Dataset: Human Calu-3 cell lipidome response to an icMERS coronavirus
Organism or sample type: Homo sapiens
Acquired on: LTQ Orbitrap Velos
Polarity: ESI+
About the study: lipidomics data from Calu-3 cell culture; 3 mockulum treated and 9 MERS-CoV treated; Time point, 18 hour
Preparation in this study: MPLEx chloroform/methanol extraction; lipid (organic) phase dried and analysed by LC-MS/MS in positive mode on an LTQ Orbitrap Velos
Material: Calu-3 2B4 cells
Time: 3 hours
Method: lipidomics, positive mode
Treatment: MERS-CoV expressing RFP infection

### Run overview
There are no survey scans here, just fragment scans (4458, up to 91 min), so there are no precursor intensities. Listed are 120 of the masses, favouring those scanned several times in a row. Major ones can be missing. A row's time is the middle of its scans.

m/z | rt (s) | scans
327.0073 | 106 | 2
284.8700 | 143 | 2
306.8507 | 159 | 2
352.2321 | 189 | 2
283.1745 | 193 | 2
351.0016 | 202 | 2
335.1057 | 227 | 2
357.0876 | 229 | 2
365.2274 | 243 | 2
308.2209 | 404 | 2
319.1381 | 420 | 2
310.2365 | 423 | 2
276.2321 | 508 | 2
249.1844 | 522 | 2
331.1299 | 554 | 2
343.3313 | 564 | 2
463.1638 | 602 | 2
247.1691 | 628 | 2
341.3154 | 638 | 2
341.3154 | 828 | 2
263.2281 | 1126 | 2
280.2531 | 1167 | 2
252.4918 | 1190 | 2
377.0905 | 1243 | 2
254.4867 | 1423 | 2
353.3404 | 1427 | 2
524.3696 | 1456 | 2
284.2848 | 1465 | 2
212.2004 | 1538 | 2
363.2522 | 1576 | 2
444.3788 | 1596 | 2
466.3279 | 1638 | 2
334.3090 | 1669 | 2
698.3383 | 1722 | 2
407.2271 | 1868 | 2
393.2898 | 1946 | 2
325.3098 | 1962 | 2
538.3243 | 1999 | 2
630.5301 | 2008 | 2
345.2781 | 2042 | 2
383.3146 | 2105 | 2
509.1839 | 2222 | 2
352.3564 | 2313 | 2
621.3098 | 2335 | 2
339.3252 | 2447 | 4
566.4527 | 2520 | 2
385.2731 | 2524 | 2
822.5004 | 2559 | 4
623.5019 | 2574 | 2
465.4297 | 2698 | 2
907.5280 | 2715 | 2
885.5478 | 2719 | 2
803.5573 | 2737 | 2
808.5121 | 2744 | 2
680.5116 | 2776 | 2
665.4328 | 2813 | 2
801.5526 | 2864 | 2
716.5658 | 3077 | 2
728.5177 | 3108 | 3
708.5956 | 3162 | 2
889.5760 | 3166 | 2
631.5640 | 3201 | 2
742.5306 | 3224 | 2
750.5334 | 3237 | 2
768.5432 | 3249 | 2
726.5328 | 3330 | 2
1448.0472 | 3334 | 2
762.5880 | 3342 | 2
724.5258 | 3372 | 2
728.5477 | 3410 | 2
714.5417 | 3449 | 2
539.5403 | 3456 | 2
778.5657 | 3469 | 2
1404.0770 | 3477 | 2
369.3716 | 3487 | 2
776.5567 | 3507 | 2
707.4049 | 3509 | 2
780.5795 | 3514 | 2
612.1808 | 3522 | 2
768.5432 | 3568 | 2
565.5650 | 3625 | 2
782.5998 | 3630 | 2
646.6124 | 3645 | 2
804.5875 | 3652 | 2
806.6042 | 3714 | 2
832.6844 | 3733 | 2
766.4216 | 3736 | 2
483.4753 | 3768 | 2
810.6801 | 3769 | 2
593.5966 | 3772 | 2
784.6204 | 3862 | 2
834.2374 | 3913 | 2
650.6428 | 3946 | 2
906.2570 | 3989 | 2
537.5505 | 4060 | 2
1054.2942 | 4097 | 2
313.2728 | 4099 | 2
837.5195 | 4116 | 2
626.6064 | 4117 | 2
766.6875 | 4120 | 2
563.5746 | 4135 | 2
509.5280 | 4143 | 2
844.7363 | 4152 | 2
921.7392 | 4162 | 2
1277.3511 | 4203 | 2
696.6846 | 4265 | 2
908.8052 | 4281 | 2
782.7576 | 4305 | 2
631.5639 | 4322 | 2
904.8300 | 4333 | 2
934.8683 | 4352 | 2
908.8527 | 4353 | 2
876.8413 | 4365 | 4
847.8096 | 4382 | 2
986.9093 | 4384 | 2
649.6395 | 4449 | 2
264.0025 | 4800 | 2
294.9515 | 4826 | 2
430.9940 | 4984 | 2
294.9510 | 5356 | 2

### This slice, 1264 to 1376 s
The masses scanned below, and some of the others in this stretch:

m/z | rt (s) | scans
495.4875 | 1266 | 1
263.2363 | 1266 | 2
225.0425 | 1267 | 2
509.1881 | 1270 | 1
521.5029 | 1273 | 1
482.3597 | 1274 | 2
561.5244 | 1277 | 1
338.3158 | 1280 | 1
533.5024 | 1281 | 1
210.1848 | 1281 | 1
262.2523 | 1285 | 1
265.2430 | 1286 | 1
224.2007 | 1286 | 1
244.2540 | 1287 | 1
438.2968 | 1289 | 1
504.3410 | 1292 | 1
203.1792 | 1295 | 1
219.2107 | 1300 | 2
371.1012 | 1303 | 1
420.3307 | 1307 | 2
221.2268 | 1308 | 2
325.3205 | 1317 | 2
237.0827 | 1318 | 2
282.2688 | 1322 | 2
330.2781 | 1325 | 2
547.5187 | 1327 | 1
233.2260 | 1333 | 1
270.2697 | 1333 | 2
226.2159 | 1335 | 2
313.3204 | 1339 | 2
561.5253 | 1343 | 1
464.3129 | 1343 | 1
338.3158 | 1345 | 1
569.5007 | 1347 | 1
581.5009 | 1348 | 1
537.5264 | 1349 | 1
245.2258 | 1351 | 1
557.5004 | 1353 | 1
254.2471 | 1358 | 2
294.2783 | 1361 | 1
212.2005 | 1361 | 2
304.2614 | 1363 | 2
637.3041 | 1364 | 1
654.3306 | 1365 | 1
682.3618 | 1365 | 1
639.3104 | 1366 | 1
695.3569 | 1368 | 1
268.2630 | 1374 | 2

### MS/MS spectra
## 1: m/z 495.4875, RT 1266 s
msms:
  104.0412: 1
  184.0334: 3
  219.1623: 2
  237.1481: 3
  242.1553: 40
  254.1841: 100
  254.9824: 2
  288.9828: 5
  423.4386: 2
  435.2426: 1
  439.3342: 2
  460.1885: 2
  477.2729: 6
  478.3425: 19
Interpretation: Ion formula probably C31H63N2O2+. A better scan would help confirm this. Much of the strong signal is not assigned to this ion.

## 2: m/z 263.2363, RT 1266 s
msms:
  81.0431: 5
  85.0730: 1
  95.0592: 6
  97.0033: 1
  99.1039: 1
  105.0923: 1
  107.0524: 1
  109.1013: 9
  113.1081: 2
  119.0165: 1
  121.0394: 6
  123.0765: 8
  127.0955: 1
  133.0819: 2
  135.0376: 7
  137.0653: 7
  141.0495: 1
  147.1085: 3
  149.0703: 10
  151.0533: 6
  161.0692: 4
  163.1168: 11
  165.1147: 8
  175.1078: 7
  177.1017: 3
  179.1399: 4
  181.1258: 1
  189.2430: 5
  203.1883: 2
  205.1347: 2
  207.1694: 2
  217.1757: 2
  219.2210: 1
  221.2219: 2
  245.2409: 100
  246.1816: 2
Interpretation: Ion formula probably C18H31O+. Another ion of the same compound would help confirm this. Much of the strong signal is not assigned to this ion.

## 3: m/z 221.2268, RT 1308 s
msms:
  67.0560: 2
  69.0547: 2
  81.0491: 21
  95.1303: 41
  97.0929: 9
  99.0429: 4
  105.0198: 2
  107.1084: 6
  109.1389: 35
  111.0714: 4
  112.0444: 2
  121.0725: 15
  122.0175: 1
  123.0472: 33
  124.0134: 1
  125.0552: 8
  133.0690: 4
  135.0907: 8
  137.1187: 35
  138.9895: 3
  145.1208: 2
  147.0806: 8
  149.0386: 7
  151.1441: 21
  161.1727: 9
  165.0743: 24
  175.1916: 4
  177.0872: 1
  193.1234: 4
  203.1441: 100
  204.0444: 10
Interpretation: Ion formula probably C16H29+. A better scan would help confirm this. Much of the strong signal is not assigned to this ion.

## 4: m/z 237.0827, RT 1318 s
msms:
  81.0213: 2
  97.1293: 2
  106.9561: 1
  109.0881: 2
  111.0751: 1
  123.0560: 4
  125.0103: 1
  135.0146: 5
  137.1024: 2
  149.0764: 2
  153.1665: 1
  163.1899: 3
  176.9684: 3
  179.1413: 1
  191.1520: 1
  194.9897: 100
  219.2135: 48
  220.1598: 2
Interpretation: Reads as inorganic or metal-containing ion. A better scan would help confirm this. Estimated probability 0.91.

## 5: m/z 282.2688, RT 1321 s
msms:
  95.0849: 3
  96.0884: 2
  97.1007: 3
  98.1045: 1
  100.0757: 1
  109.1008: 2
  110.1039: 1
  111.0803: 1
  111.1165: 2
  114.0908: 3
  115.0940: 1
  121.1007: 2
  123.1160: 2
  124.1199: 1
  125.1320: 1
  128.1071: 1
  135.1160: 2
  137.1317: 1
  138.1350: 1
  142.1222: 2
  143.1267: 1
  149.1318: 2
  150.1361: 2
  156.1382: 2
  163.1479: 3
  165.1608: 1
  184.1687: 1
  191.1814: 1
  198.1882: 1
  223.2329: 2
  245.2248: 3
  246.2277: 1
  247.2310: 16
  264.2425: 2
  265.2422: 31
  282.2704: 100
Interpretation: Precursor loses NH3 to 265.2422, H2O + NH3 to 247.2310.

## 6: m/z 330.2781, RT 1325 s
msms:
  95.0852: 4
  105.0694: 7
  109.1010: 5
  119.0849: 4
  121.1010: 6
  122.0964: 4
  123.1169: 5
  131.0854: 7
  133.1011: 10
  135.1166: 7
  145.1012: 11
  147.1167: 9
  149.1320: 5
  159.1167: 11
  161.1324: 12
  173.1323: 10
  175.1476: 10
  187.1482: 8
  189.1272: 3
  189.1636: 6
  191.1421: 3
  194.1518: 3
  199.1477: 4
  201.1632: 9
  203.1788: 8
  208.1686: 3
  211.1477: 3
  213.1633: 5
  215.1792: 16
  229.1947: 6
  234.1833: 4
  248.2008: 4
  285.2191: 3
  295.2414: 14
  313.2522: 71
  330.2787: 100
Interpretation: Ion formula C22H36NO+; adduct and structure open. Estimated probability 0.99.
Fragment ions:
- m/z 95.0852 C7H11+
- m/z 105.0694 C8H9+
- m/z 109.1010 C8H13+
- m/z 119.0849 C9H11+
- m/z 121.1010 C9H13+
- m/z 122.0964 C8H12N+
- m/z 123.1169 C9H15+
- m/z 131.0854 C10H11+ (C12H25NO lost)
- m/z 133.1011 C10H13+ (C12H23NO lost)
- m/z 135.1166 C10H15+ (C12H21NO lost)
- m/z 145.1012 C11H13+ (C11H23NO lost)
- m/z 147.1167 C11H15+ (C11H21NO lost)
- m/z 149.1320 C11H17+ (C11H19NO lost)
- m/z 159.1167 C12H15+ (C10H21NO lost)
- m/z 161.1324 C12H17+ (C10H19NO lost)
- m/z 173.1323 C13H17+ (C9H19NO lost)
- m/z 175.1476 C13H19+ (C9H17NO lost)
- m/z 187.1482 C14H19+ (C8H17NO lost)
- m/z 189.1272 C13H17O+ (C9H19N lost)
- m/z 189.1636 C14H21+ (C8H15NO lost)
- m/z 191.1421 C13H19O+ (C9H17N lost)
- m/z 199.1477 C15H19+ (C7H17NO lost)
- m/z 201.1632 C15H21+ (C7H15NO lost)
- m/z 203.1788 C15H23+ (C7H13NO lost)
- m/z 208.1686 C13H22NO+ (C9H14 lost)
- m/z 213.1633 C16H21+ (C6H15NO lost)
- m/z 215.1792 C16H23+ (C6H13NO lost)
- m/z 229.1947 C17H25+ (C5H11NO lost)
- m/z 248.2008 C16H26NO+ (C6H10 lost)
- m/z 295.2414 C22H31+ (H2O + NH3 lost)
- m/z 313.2522 C22H33O+ (NH3 lost)
- m/z 330.2787 precursor

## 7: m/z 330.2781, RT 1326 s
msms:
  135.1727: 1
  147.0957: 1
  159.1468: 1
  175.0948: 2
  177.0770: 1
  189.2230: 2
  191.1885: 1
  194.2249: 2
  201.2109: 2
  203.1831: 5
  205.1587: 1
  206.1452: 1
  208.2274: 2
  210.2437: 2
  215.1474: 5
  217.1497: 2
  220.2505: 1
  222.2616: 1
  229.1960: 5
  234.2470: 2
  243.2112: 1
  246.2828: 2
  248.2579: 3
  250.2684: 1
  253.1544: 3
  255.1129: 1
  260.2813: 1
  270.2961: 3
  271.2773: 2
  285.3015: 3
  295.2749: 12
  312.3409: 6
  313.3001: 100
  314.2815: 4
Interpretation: Ion formula C22H36NO+; adduct and structure open. A better scan would help confirm this. Much of the strong signal is not assigned to this ion.

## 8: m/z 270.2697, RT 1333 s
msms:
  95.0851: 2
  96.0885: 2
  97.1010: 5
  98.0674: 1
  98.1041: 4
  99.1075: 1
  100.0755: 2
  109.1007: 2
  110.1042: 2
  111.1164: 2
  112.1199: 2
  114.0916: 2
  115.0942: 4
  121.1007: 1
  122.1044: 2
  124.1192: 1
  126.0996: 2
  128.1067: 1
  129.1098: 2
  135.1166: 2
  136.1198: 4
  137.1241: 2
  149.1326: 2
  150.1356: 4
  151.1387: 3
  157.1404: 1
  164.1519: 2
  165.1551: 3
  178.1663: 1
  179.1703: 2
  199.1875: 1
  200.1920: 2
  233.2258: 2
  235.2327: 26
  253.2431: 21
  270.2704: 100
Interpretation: Precursor loses NH3 to 253.2431, H2O + NH3 to 235.2327.

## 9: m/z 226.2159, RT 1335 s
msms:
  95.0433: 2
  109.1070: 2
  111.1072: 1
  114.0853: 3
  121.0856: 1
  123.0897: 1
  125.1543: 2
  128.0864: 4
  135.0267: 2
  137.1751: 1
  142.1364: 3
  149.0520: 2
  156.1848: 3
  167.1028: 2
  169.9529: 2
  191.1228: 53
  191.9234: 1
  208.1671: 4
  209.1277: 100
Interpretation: Ion formula C14H28NO+; adduct and structure open. A better scan would help confirm this. Much of the strong signal is not assigned to this ion.

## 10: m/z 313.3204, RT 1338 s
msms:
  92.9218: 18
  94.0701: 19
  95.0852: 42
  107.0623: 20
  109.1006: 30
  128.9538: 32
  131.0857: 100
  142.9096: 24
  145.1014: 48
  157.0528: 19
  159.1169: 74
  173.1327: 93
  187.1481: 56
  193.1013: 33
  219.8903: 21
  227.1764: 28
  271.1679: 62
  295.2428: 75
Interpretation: Ion formula C19H41N2O+; adduct and structure open. A better scan would help confirm this.

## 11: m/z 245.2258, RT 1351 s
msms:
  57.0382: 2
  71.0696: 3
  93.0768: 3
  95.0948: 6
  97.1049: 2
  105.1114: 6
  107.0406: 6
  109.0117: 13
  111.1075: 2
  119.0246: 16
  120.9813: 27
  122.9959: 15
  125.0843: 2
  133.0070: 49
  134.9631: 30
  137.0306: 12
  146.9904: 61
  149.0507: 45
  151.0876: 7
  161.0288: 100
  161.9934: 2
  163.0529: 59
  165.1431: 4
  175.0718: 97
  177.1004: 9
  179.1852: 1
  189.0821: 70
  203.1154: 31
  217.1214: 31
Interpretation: Ion formula C18H29+; adduct and structure open. A better scan would help confirm this. Much of the strong signal is not assigned to this ion.

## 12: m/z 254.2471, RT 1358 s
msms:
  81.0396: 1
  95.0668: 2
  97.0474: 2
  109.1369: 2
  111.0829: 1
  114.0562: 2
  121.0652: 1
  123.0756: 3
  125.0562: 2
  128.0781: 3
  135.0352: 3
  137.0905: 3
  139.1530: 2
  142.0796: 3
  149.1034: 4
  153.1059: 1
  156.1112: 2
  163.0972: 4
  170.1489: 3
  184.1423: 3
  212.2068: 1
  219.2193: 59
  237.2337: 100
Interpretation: Ion formula C16H32NO+; adduct and structure open. A better scan would help confirm this. Much of the strong signal is not assigned to this ion.

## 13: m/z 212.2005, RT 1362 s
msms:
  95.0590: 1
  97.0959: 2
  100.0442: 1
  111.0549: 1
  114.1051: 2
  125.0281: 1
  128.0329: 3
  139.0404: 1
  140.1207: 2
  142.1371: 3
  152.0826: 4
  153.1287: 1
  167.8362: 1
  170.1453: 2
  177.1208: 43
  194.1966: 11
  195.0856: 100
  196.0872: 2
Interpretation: Ion formula C13H26NO+; adduct and structure open. A better scan would help confirm this. Much of the strong signal is not assigned to this ion.

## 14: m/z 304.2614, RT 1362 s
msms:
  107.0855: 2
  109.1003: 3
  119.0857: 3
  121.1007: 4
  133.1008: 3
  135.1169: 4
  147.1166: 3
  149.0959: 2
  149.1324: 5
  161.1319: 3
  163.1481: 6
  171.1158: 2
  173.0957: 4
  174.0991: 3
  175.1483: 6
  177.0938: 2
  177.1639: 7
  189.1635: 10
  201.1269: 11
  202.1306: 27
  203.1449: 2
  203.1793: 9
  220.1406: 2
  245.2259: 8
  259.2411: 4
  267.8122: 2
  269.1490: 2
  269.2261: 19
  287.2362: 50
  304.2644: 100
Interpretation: Precursor loses NH3 to 287.2362. Low-mass fragments fit 161.1319 C12H17+, 147.1166 C11H15+, 133.1008 C10H13+, 121.1007 C9H13+, 109.1003 C8H13+.

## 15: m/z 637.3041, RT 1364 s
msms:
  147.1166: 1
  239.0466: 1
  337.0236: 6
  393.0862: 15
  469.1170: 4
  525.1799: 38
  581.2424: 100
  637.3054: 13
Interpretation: Ion formula probably C33H51O8P2+. Another ion of the same compound would help confirm this. Estimated probability 0.74.
Fragment ions:
- m/z 337.0236 C11H15O8P2+
- m/z 393.0862 C15H23O8P2+
- m/z 469.1170 C21H27O8P2+ (C12H24 lost)
- m/z 525.1799 C25H35O8P2+ (C8H16 lost)
- m/z 581.2424 C29H43O8P2+ (C4H8 lost)
- m/z 637.3054 precursor

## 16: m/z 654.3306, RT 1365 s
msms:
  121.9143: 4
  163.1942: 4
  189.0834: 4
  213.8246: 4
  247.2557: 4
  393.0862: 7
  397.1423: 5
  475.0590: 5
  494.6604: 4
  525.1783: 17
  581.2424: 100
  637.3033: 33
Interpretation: Ion formula probably C33H54NO8P2+. Estimated probability 0.58.
Fragment ions:
- m/z 393.0862 C15H23O8P2+
- m/z 525.1783 C25H35O8P2+ (C8H19N lost)
- m/z 581.2424 C29H43O8P2+ (C4H11N lost)
- m/z 637.3033 C33H51O8P2+ (NH3 lost)
Ranked candidates for C33H50O8P2 [M+NH4]+:
- CC(C)(C)c1ccc(OP2(=O)OCC3(CO2)COP(=O)(Oc2ccc(C(C)(C)C)cc2C(C)(C)C)OC3)c(C(C)(C)C)c1 0.33
- other 0.67

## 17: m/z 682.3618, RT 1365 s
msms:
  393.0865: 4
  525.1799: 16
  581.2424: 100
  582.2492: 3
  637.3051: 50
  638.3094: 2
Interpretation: Ranked ion formulas (unconfirmed): C31H56NO15+, score 0.64; C35H56NO10S+, score 0.10. Assuming C31H56NO15+: fragments: 637.3051 C29H49O15+, 581.2424 C25H41O15+, 525.1799 C21H33O15+. Precursor loses C2H7N to 637.3051.

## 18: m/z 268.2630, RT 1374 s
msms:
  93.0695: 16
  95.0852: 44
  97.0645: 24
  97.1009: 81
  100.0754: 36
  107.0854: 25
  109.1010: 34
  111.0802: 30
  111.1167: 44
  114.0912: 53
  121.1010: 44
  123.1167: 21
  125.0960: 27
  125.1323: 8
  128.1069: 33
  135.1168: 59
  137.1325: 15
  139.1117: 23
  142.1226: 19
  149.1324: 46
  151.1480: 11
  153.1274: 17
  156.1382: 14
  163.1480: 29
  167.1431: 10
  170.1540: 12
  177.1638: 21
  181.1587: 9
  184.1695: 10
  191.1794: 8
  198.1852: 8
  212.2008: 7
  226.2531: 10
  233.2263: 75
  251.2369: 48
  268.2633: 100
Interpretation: Probably FA 17:1 amide, C17H33NO, as [M+H]+. Estimated probability 0.81.
Fragment ions:
- m/z 93.0695 C7H9+
- m/z 95.0852 C7H11+ (C10H23NO lost)
- m/z 97.0645 C6H9O+ (C11H25N lost)
- m/z 97.1009 C7H13+ (C10H21NO lost)
- m/z 100.0754 C5H10NO+ (C12H24 lost)
- m/z 107.0854 C8H11+
- m/z 109.1010 C8H13+ (C9H21NO lost)
- m/z 111.0802 C7H11O+ (C10H23N lost)
- m/z 111.1167 C8H15+ (C9H19NO lost)
- m/z 114.0912 C6H12NO+ (C11H22 lost)
- m/z 121.1010 C9H13+
- m/z 123.1167 C9H15+ (C8H19NO lost)
- m/z 125.0960 C8H13O+ (C9H21N lost)
- m/z 125.1323 C9H17+ (C8H17NO lost)
- m/z 128.1069 C7H14NO+ (C10H20 lost)
- m/z 135.1168 C10H15+
- m/z 137.1325 C10H17+ (C7H17NO lost)
- m/z 139.1117 C9H15O+ (C8H19N lost)
- m/z 142.1226 C8H16NO+ (C9H18 lost)
- m/z 151.1480 C11H19+ (C6H15NO lost)
- m/z 153.1274 C10H17O+ (C7H17N lost)
- m/z 156.1382 C9H18NO+ (C8H16 lost)
- m/z 167.1431 C11H19O+ (C6H15N lost)
- m/z 170.1540 C10H20NO+ (C7H14 lost)
- m/z 181.1587 C12H21O+ (C5H13N lost)
- m/z 184.1695 C11H22NO+ (C6H12 lost)
- m/z 191.1794 C14H23+
- m/z 198.1852 C12H24NO+ (C5H10 lost)
- m/z 212.2008 C13H26NO+ (C4H8 lost)
- m/z 226.2531 C15H32N+ (C2H2O lost)
- m/z 233.2263 C17H29+ (H2O + NH3 lost)
- m/z 251.2369 C17H31O+ (NH3 lost)
- m/z 268.2633 precursor

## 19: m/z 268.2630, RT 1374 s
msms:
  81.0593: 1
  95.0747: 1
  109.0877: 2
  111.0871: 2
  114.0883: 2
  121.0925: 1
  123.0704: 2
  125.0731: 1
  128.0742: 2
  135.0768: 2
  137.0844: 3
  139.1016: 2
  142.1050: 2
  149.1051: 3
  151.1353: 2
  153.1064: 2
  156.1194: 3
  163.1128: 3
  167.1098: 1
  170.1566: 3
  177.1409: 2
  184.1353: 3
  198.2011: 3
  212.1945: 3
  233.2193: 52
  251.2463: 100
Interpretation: Ion formula probably C17H34NO+. Much of the strong signal is not assigned to this ion.

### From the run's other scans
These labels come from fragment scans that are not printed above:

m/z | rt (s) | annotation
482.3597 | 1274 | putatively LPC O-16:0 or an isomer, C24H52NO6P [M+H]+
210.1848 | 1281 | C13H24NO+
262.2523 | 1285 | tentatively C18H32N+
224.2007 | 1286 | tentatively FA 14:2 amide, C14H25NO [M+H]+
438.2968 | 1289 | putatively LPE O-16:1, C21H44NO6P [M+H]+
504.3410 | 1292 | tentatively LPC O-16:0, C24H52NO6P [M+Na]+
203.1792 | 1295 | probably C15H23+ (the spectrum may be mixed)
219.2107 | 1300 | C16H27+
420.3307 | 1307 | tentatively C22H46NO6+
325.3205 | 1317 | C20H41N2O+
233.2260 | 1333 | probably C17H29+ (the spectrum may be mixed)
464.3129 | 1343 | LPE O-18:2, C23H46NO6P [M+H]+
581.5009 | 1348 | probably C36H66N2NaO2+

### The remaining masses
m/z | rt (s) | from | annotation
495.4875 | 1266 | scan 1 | tentatively C31H63N2O2+ (the spectrum may be mixed)
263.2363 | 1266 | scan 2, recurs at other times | tentatively C18H31O+ (the spectrum may be mixed) (perhaps background, or a peak's tail)
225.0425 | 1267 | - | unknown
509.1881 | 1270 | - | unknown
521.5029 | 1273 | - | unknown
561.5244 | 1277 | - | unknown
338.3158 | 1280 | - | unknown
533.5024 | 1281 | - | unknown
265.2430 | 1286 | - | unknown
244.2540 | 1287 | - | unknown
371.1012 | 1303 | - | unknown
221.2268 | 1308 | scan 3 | tentatively C16H29+ (the spectrum may be mixed)
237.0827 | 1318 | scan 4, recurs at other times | probably an inorganic or metal-containing ion (perhaps background, or a peak's tail)
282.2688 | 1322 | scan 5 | unknown
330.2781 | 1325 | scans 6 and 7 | C22H36NO+
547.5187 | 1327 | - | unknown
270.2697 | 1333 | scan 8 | unknown
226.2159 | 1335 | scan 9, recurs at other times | probably C14H28NO+ (the spectrum may be mixed) (perhaps background, or a peak's tail)
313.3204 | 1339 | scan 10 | probably C19H41N2O+
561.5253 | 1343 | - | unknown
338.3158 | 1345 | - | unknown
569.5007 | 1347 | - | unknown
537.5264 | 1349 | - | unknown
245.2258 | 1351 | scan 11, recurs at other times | probably C18H29+ (the spectrum may be mixed) (perhaps background, or a peak's tail)
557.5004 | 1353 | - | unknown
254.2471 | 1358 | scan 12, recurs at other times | probably C16H32NO+ (the spectrum may be mixed) (perhaps background, or a peak's tail)
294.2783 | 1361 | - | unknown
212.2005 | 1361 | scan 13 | probably C13H26NO+ (the spectrum may be mixed)
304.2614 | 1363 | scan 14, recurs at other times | unknown (perhaps background, or a peak's tail)
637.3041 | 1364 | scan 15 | tentatively C33H51O8P2+
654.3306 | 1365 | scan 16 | tentatively C33H54NO8P2+
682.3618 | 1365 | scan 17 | unknown
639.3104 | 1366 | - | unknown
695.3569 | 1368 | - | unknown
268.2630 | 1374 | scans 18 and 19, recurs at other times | likely FA 17:1 amide, C17H33NO [M+H]+, usually a lab contaminant (perhaps background, or a peak's tail)